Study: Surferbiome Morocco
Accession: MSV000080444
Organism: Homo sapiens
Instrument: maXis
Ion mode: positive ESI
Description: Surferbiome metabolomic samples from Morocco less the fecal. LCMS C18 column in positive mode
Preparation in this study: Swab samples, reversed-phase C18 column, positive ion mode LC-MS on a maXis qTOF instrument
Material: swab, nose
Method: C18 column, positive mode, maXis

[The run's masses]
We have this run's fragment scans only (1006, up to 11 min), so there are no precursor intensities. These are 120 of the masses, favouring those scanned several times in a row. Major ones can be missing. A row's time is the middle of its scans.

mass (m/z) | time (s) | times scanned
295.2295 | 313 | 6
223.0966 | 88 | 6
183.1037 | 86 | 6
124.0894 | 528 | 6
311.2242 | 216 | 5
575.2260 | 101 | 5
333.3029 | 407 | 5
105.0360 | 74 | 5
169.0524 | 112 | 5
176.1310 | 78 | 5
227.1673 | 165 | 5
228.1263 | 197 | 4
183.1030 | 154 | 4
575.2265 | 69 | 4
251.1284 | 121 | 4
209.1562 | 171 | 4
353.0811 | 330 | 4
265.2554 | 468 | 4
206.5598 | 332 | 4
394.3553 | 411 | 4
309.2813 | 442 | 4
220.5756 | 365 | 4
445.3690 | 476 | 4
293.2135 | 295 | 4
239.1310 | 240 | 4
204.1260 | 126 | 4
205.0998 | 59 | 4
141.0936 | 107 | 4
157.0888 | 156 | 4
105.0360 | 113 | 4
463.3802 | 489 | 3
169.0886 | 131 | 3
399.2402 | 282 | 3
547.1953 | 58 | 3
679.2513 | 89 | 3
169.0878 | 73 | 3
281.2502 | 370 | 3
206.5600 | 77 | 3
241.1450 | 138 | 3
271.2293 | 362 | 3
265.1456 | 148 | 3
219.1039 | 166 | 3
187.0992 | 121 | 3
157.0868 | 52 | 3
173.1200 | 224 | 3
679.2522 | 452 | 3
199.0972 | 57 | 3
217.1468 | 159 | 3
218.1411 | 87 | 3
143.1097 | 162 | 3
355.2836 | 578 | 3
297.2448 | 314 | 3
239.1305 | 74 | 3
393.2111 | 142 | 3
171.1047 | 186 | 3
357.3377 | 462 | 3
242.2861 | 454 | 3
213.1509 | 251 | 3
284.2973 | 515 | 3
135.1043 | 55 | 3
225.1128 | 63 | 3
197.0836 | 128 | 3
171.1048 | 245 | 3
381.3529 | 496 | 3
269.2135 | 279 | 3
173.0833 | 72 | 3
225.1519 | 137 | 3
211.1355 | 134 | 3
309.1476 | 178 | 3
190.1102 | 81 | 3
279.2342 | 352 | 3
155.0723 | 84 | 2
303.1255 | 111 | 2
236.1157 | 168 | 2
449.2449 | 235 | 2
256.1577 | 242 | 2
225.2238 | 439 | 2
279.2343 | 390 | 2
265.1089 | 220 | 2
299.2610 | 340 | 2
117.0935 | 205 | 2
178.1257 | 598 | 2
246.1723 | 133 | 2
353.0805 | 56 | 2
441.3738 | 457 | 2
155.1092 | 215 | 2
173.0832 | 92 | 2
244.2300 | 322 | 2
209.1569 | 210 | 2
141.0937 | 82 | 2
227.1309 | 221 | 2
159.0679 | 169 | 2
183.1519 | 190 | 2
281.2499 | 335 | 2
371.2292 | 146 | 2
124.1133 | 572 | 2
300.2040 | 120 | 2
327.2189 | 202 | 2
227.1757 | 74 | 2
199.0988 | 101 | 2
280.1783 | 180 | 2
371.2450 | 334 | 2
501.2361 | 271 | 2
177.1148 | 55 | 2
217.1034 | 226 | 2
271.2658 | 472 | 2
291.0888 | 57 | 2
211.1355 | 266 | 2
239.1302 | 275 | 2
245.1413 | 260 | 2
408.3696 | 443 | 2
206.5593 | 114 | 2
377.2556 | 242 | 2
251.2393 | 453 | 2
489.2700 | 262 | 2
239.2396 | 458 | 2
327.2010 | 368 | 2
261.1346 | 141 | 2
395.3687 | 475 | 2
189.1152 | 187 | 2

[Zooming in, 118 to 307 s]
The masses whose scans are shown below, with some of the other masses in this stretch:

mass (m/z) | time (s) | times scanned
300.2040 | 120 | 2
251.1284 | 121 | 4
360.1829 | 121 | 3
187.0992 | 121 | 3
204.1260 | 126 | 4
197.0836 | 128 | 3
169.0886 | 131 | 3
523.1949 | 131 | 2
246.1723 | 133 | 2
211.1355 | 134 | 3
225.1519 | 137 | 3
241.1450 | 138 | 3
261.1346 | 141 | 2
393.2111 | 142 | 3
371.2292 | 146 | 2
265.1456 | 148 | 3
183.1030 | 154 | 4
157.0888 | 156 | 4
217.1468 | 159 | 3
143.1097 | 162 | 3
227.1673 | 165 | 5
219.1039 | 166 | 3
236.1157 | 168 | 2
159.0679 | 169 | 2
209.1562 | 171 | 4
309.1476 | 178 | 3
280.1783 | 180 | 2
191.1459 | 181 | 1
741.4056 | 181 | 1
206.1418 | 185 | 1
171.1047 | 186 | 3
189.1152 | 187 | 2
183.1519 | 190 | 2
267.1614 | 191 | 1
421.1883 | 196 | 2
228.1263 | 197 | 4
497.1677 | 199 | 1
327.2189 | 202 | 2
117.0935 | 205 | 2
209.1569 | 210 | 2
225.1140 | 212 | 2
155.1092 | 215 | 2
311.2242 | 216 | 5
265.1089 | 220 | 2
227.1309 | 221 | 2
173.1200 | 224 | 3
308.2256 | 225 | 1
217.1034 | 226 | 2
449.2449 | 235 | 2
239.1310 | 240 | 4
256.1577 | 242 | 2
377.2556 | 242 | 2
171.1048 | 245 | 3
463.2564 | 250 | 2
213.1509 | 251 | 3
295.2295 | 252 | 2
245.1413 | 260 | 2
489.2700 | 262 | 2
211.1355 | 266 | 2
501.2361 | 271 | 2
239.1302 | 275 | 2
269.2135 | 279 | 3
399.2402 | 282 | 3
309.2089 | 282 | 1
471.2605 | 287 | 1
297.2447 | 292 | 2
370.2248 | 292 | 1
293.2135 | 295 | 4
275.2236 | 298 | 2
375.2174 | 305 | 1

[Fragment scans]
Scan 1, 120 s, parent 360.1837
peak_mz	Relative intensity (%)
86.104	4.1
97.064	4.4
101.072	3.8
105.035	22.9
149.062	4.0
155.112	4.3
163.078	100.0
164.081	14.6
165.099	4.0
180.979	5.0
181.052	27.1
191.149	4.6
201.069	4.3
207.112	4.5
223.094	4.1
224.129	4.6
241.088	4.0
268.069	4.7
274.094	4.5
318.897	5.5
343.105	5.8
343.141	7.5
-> Composition C20H26NO5+; not identified further. Estimated probability 0.93.
Peak formulas, by exact mass: 224.129 C12H18NO3+ (loss of C8H8O2); 181.052 C9H9O4+ (loss of C11H17NO); 163.078 C10H11O2+ (loss of C10H15NO3); 149.062 C9H9O2+; 105.035 C7H5O+

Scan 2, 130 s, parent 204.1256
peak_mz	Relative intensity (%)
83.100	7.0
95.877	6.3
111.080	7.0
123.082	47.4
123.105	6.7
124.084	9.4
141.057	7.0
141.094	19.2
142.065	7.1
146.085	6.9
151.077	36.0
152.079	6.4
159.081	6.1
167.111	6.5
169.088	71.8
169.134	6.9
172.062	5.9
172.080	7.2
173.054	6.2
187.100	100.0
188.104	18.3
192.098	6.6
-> Ion C9H18NO4+, likely [M+NH4]+ of C9H14O4; structure open. Estimated probability 0.91.
Peak formulas, by exact mass: 187.100 C9H15O4+ (loss of NH3); 169.088 C9H13O3+ (loss of H2O + NH3); 151.077 C9H11O2+ (loss of 2 H2O + NH3); 141.057 C7H9O3+; 123.082 C8H11O+; 111.080 C7H11O+ (loss of C2H7NO3)
Possible structures for C9H14O4 [M+NH4]+ (probability): 5-(2-Methylpropyl)tetrahydro-2-oxo-3-furancarboxylic acid, CC(C)CC1CC(C(=O)O)C(=O)O1 (12%); 5-Butyltetrahydro-2-oxo-3-furancarboxylic acid, CCCCC1CC(C(=O)O)C(=O)O1 (5%); 3-(Carboxymethyl)-2,2-dimethylcyclobutanecarboxylic acid, CC1(C)C(CC(=O)O)CC1C(=O)O (3%); 4-butyl-5-oxooxolane-2-carboxylic acid, CCCCC1CC(C(=O)O)OC1=O (3%); other (77%)

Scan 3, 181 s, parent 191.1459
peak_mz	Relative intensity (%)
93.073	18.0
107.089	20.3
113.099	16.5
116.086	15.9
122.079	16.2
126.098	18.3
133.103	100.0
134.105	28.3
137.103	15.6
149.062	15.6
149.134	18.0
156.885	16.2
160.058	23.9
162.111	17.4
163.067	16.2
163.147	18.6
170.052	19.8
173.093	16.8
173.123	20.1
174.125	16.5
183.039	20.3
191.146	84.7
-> Ion formula probably C13H19O+. This scan alone may not settle the call. Some main peaks are unassigned, so the spectrum may be mixed.

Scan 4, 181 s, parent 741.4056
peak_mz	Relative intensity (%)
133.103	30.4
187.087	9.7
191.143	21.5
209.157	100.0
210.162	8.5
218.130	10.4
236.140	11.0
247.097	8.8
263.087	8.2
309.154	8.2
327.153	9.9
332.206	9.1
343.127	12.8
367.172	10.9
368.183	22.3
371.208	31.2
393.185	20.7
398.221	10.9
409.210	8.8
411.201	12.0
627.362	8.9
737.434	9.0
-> Fragments with one fitting formula: 133.103 C10H13+. No confident formula. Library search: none.

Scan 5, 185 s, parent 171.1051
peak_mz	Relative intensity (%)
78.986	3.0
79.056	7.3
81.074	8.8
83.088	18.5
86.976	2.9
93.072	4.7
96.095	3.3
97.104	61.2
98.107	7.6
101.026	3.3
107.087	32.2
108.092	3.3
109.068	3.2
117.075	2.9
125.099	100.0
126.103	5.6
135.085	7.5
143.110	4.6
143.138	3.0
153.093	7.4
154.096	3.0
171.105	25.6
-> Composition C9H15O3+; not identified further. Estimated probability 0.98.
Peak formulas, by exact mass: 153.093 C9H13O2+ (loss of H2O); 125.099 C8H13O+ (loss of CH2O2); 107.087 C8H11+ (loss of CH2O2 + H2O); 97.104 C7H13+ (loss of C2H2O3); 93.072 C7H9+ (loss of C2H6O3); 83.088 C6H11+ (loss of C3H4O3); 79.056 C6H7+ (loss of C3H8O3)
Possible structures for C9H14O3 [M+H]+ (probability): 3-butyl-3-methyloxolane-2,5-dione, CCCCC1(C)CC(=O)OC1=O (5%); 3,3,4,4-tetramethyloxane-2,6-dione, CC1(C)CC(=O)OC(=O)C1(C)C (5%); 3-methyl-3-propyloxane-2,6-dione, CCCC1(C)CCC(=O)OC1=O (3%); other (87%)

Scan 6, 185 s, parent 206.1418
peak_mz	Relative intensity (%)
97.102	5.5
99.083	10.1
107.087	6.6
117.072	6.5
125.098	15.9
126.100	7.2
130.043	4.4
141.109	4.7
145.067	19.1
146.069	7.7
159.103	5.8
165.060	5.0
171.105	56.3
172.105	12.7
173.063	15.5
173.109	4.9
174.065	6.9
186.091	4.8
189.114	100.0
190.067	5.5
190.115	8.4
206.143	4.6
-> [M+NH4]+ of C9H16O4, probably Azelaic acid, O=C(O)CCCCCCCC(=O)O. Estimated probability 0.82.
Peak formulas, by exact mass: 189.114 C9H17O4+ (loss of NH3); 171.105 C9H15O3+ (loss of H2O + NH3); 159.103 C8H15O3+ (loss of CH5NO); 125.098 C8H13O+; 117.072 C9H9+; 107.087 C8H11+; 99.083 C6H11O+ (loss of C3H9NO3); 97.102 C7H13+ (loss of C2H7NO4)
Possible structures for C9H16O4 [M+NH4]+ (probability): Azelaic acid, O=C(O)CCCCCCCC(=O)O (82%); other (18%)

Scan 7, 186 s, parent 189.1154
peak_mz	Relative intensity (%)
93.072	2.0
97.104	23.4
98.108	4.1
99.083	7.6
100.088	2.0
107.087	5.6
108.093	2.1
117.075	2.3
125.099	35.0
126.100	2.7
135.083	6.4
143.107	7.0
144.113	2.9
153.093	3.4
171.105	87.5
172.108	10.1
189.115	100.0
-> Elutes with scan 6, and the two masses fit one molecule, C9H16O4, as [M+NH4]+ there and [M+H]+ here. So this ion is probably C9H17O4+.
Peak formulas, by exact mass: 189.115 precursor; 171.105 C9H15O3+ (loss of H2O); 143.107 C8H15O2+ (loss of CH2O2); 107.087 C8H11+; 97.104 C7H13+ (loss of C2H4O4)
Possible structures for C9H16O4 [M+H]+ (probability): Azelaic acid, O=C(O)CCCCCCCC(=O)O (36%); other (64%)

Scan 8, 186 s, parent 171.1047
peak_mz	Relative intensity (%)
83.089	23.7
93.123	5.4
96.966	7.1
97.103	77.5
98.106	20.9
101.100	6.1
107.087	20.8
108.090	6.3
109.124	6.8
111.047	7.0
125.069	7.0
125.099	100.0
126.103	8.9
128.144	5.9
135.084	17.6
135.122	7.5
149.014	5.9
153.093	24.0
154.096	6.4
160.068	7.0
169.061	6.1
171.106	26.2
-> Appears at about the same time as scan 6, and the two masses fit one molecule, C9H16O4, as [M+NH4]+ there and [M+H-H2O]+ here. That would make the ion C9H15O3+.

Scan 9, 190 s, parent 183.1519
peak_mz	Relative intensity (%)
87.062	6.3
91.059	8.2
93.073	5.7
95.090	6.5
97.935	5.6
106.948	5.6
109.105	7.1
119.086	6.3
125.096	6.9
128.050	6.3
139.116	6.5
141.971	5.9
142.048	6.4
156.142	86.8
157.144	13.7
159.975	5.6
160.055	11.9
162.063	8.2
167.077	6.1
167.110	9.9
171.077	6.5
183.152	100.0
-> Composition C10H19N2O+; not identified further. This scan alone may not settle the call. Some main peaks are unassigned, so the spectrum may be mixed.

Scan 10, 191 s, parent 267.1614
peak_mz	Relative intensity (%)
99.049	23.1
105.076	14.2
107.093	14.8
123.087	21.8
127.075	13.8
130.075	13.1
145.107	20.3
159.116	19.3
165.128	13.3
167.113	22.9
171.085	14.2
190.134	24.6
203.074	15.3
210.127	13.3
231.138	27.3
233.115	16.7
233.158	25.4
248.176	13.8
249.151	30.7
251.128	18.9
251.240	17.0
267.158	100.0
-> Ion C15H23O4+, likely [M+H]+ of C15H22O4; structure open.

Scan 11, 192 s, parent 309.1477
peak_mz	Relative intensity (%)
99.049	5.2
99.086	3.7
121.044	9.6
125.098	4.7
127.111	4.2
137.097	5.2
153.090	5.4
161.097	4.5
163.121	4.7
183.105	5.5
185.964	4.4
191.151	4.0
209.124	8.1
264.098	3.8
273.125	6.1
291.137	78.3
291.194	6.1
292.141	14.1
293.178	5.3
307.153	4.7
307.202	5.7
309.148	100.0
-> Ion C15H21N2O5+, likely [M+H]+ of C15H20N2O5; structure open. This scan alone may not settle the call. Estimated probability 0.76.
Peak formulas, by exact mass: 309.148 precursor; 291.137 C15H19N2O4+ (loss of H2O); 273.125 C15H17N2O3+ (loss of 2 H2O); 161.097 C11H13O+ (loss of C4H8N2O4); 137.097 C9H13O+ (loss of C6H8N2O4); 127.111 C8H15O+ (loss of C7H6N2O4); 125.098 C8H13O+ (loss of C7H8N2O4)

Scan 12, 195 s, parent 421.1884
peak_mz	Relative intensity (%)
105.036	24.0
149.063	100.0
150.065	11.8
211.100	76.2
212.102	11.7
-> Composition C22H29O8+; not identified further. This ion alone may not settle the call. Some main peaks are unassigned, so the spectrum may be mixed.

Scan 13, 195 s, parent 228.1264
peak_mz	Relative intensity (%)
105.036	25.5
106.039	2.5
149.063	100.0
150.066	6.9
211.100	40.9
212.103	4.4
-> Composition C11H18NO4+; not identified further. This scan alone may not settle the call. Some main peaks are unassigned, so the spectrum may be mixed.

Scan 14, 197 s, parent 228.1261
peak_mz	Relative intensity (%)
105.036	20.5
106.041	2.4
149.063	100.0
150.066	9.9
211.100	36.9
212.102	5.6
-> Composition C11H18NO4+; not identified further. This scan alone may not settle the call. Some main peaks are unassigned, so the spectrum may be mixed.

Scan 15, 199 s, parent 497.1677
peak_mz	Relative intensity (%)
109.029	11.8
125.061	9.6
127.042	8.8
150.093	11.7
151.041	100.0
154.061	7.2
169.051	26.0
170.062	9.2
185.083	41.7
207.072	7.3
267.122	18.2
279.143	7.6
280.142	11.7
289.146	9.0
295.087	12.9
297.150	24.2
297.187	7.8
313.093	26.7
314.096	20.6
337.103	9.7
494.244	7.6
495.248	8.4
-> Ion formula probably C23H29O12+. Estimated probability 0.87. Class: Tannins.
Peak formulas, by exact mass: 313.093 C14H17O8+ (loss of C9H12O4); 297.187 C20H25O2+ (loss of C3H4O10); 297.150 C19H21O3+; 295.087 C14H15O7+; 289.146 C17H21O4+; 279.143 C12H23O7+; 267.122 C21H15+; 185.083 C9H13O4+; 169.051 C8H9O4+; 151.041 C8H7O3+; 127.042 C6H7O3+; 125.061 C7H9O2+; 109.029 C6H5O2+
Possible structures for C23H28O12 [M+H]+ (probability): COc1cc(C(=O)OCC2OC(Oc3cc(OC)c(OC)c(OC)c3)C(O)C(O)C2O)ccc1O (15%); other (85%)

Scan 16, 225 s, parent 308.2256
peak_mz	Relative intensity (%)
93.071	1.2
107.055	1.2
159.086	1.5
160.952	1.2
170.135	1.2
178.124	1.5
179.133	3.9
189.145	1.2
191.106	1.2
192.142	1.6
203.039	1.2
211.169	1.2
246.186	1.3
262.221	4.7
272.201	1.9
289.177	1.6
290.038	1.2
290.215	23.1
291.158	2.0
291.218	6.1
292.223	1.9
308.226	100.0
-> Ion C18H30NO3+, likely [M+H]+ of C18H29NO3; structure open. Estimated probability 0.72.
Peak formulas, by exact mass: 308.226 precursor; 290.215 C18H28NO2+ (loss of H2O); 272.201 C18H26NO+ (loss of 2 H2O); 262.221 C17H28NO+ (loss of CH2O2); 246.186 C16H24NO+ (loss of C2H6O2); 192.142 C12H18NO+ (loss of C6H12O2); 178.124 C11H16NO+ (loss of C7H14O2); 93.071 C7H9+
Possible structures for C18H29NO3 [M+H]+ (probability): O=C(O)CC1(CN2CC3(CCCCC3)CC2=O)CCCCC1 (18%); other (82%)

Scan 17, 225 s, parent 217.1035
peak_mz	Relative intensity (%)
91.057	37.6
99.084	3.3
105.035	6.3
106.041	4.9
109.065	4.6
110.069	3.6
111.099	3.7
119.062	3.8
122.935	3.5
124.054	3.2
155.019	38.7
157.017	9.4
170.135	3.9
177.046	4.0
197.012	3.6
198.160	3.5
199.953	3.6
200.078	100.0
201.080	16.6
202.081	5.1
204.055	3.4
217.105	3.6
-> Ion C9H17N2O2S+, likely [M+NH4]+ of C9H13NO2S; structure open. Estimated probability 0.93. Class: Benzene and substituted derivatives.
Peak formulas, by exact mass: 217.105 precursor; 200.078 C9H14NO2S+ (loss of NH3); 109.065 C7H9O+ (loss of C2H8N2OS); 105.035 C7H5O+
Possible structures for C9H13NO2S [M+NH4]+ (probability): N1,N1,4-trimethylbenzene-1-sulfonamide, Cc1ccc(S(=O)(=O)N(C)C)cc1 (10%); Ethyl tosylamide, CCNS(=O)(=O)c1ccc(C)cc1 (4%); other (86%)

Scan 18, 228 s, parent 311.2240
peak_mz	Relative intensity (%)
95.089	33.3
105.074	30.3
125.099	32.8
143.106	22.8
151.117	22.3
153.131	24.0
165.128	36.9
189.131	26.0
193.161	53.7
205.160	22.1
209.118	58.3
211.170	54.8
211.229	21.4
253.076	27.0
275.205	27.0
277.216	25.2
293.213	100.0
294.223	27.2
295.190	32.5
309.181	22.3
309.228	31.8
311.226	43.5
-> Composition C18H31O4+; not identified further. Estimated probability 0.93.
Peak formulas, by exact mass: 311.226 precursor; 295.190 C17H27O4+ (loss of CH4); 293.213 C18H29O3+ (loss of H2O); 275.205 C18H27O2+ (loss of 2 H2O); 211.170 C13H23O2+ (loss of C5H8O2); 209.118 C12H17O3+ (loss of C6H14O); 205.160 C14H21O+ (loss of C4H10O3); 193.161 C13H21O+ (loss of C5H10O3); 165.128 C11H17O+ (loss of C7H14O3); 143.106 C8H15O2+ (loss of C10H16O2); 125.099 C8H13O+ (loss of C10H18O3)

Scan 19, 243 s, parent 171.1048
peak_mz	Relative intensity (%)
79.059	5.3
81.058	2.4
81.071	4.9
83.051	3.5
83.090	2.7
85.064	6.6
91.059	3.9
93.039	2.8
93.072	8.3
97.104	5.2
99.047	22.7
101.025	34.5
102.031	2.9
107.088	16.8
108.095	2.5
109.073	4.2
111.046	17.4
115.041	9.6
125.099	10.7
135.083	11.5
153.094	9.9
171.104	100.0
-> Ion C9H15O3+, likely [M+H]+ of C9H14O3; structure open. Estimated probability 0.93.
Peak formulas, by exact mass: 171.104 precursor; 153.094 C9H13O2+ (loss of H2O); 135.083 C9H11O+ (loss of 2 H2O); 115.041 C5H7O3+ (loss of C4H8); 111.046 C6H7O2+ (loss of C3H8O); 107.088 C8H11+ (loss of CH2O2 + H2O); 101.025 C4H5O3+ (loss of C5H10); 99.047 C5H7O2+ (loss of C4H8O); 93.072 C7H9+ (loss of C2H6O3); 85.064 C5H9O+ (loss of C4H6O2); 83.051 C5H7O+ (loss of C4H8O2); 81.071 C6H9+ (loss of C3H6O3)

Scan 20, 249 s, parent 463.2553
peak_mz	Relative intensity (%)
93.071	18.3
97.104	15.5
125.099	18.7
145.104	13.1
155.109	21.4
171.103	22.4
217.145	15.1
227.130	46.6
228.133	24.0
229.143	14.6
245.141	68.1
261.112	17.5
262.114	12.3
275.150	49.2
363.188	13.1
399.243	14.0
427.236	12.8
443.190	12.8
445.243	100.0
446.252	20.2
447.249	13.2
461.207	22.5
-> Neutral losses: H2O to 445.243, 2 H2O to 427.236, CH2O2 + H2O to 399.243. Fragments with one fitting formula: 125.099 C8H13O+, 93.071 C7H9+. Formula candidates: C21H36N4NaO6+, score 0.12. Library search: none.

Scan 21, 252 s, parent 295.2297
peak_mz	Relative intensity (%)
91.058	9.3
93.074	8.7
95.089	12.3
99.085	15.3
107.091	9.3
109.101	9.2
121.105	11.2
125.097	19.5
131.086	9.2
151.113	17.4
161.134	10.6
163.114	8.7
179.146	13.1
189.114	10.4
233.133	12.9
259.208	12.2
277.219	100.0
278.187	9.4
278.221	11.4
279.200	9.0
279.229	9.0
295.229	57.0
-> Composition C18H31O3+; not identified further. Estimated probability 1.00.
Peak formulas, by exact mass: 295.229 precursor; 279.200 C17H27O3+ (loss of CH4); 277.219 C18H29O2+ (loss of H2O); 259.208 C18H27O+ (loss of 2 H2O); 179.146 C12H19O+ (loss of C6H12O2); 163.114 C11H15O+ (loss of C7H16O2); 161.134 C12H17+ (loss of C6H14O3); 151.113 C10H15O+ (loss of C8H16O2); 131.086 C10H11+; 125.097 C8H13O+ (loss of C10H18O2); 109.101 C8H13+ (loss of C10H18O3)

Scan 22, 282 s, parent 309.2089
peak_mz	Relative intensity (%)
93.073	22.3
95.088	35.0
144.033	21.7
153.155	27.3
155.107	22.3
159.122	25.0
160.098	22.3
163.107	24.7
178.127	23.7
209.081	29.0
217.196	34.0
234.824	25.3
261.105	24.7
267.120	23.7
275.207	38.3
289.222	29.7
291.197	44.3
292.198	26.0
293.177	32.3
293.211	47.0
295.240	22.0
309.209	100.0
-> Ion formula probably C18H29O4+. Some main peaks are unassigned, so the spectrum may be mixed.

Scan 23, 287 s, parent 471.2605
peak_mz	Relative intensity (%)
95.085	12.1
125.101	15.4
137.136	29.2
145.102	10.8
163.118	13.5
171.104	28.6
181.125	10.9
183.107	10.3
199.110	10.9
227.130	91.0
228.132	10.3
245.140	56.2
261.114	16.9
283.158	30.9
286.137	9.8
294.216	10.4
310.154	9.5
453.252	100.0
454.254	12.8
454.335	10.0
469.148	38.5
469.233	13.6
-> Neutral losses: H2O to 453.252. Formula candidates: C26H33F2N4O2+, score 0.12. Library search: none.

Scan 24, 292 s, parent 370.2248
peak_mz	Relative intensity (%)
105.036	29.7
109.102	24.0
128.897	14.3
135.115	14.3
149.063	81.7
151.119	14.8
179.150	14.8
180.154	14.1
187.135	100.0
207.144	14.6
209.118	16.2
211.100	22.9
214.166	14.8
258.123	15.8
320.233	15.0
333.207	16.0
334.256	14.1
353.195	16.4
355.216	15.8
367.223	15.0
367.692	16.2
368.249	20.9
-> Ion formula probably C19H32NO6+. Some main peaks are unassigned, so the spectrum may be mixed.

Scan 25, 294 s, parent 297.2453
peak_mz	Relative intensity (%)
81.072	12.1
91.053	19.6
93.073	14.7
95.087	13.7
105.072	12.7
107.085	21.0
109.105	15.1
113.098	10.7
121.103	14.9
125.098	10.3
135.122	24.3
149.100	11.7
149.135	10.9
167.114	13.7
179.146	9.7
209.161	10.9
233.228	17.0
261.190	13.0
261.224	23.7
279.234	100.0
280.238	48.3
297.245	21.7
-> Composition C18H33O3+; not identified further. Estimated probability 0.95.
Peak formulas, by exact mass: 297.245 precursor; 279.234 C18H31O2+ (loss of H2O); 261.224 C18H29O+ (loss of 2 H2O); 233.228 C17H29+ (loss of CH2O2 + H2O); 179.146 C12H19O+ (loss of C6H14O2); 149.135 C11H17+ (loss of C7H16O3); 125.098 C8H13O+ (loss of C10H20O2); 121.103 C9H13+ (loss of C9H20O3); 113.098 C7H13O+ (loss of C11H20O2); 105.072 C8H9+; 95.087 C7H11+; 91.053 C7H7+

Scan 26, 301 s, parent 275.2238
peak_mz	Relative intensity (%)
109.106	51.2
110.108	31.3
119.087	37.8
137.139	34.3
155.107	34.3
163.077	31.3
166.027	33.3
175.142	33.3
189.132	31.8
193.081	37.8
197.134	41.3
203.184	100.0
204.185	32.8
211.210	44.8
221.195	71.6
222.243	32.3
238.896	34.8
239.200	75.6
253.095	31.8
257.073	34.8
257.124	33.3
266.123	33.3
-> Ion formula probably C15H31O4+. This scan alone may not settle the call. Some main peaks are unassigned, so the spectrum may be mixed.

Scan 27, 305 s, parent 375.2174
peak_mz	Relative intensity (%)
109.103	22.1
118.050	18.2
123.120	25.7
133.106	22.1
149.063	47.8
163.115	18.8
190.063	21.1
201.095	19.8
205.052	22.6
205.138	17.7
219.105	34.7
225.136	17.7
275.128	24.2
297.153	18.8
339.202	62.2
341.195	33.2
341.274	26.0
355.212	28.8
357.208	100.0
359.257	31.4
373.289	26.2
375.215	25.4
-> Ion formula probably C22H31O5+. Some main peaks are unassigned, so the spectrum may be mixed.

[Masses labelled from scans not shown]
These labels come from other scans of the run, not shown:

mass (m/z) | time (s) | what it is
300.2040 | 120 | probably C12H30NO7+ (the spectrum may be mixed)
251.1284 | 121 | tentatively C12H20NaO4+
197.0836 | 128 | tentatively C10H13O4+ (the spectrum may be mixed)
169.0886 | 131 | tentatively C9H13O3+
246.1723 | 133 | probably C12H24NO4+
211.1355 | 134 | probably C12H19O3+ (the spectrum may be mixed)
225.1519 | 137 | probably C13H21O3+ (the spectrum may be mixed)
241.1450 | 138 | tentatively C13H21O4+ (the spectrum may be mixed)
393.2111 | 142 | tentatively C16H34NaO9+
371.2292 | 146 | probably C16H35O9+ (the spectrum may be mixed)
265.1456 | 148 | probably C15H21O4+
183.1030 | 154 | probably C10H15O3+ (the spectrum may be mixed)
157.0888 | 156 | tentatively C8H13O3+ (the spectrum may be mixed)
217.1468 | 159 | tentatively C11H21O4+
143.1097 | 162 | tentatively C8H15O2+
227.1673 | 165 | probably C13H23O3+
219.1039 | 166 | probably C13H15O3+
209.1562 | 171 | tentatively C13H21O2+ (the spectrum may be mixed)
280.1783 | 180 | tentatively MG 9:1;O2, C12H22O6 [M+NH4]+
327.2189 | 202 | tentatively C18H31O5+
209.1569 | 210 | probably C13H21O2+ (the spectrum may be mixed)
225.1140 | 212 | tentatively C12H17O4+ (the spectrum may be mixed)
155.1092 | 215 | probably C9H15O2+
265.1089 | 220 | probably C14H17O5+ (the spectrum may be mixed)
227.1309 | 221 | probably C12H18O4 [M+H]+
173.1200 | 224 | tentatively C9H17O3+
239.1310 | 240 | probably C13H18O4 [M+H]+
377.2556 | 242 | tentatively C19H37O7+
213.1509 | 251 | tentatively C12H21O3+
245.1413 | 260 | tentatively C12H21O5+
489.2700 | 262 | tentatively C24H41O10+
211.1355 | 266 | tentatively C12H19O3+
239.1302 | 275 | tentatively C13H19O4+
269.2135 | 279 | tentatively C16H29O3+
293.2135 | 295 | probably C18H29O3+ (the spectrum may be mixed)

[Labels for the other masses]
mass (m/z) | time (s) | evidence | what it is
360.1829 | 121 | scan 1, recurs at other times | C20H26NO5+ (perhaps background, or a peak's tail)
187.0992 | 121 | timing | probably [M+H]+ of the molecule that gives 204.1260 (C9H14O4)
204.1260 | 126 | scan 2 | probably C9H14O4 [M+NH4]+
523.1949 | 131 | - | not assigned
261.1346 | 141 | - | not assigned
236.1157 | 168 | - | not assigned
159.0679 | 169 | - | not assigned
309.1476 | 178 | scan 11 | probably C15H20N2O5 [M+H]+
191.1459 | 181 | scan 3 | tentatively C13H19O+ (the spectrum may be mixed)
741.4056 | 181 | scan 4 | not assigned
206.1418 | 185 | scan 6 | likely Azelaic acid, C9H16O4 [M+NH4]+
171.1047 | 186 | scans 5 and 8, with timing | probably [M+H-H2O]+ of the molecule that gives 206.1418 (likely Azelaic acid)
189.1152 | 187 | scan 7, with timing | probably [M+H]+ of the molecule that gives 206.1418 (likely Azelaic acid)
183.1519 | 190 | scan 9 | probably C10H19N2O+ (the spectrum may be mixed)
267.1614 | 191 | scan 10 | probably C15H22O4 [M+H]+
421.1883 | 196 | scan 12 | probably C22H29O8+ (the spectrum may be mixed)
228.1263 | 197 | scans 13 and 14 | probably C11H18NO4+ (the spectrum may be mixed)
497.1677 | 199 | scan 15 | tentatively C23H29O12+
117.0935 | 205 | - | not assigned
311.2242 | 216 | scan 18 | C18H31O4+
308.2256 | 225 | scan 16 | probably C18H29NO3 [M+H]+
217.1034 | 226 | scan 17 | probably C9H13NO2S [M+NH4]+
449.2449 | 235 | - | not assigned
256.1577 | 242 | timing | probably [M+NH4]+ of the molecule that gives 239.1310 (C13H18O4)
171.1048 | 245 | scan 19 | probably C9H14O3 [M+H]+
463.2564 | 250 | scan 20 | not assigned
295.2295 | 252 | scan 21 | C18H31O3+
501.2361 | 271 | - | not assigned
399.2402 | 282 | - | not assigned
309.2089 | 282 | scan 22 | tentatively C18H29O4+ (the spectrum may be mixed)
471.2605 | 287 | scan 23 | not assigned
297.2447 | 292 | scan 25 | C18H33O3+
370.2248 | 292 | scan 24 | tentatively C19H32NO6+ (the spectrum may be mixed)
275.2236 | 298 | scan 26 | tentatively C15H31O4+ (the spectrum may be mixed)
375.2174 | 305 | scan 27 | tentatively C22H31O5+ (the spectrum may be mixed)

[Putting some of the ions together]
- At 126 s, 2 masses probably come from one molecule, C9H14O4: 204.1260 [M+NH4]+ and 187.0992 [M+H]+.
- At 185 s, 3 masses probably come from one molecule, likely Azelaic acid (C9H16O4): 206.1418 [M+NH4]+, 189.1152 [M+H]+ and 171.1047 [M+H-H2O]+.
- At 240 s, 2 masses probably come from one molecule, C13H18O4: 239.1310 [M+H]+ and 256.1577 [M+NH4]+.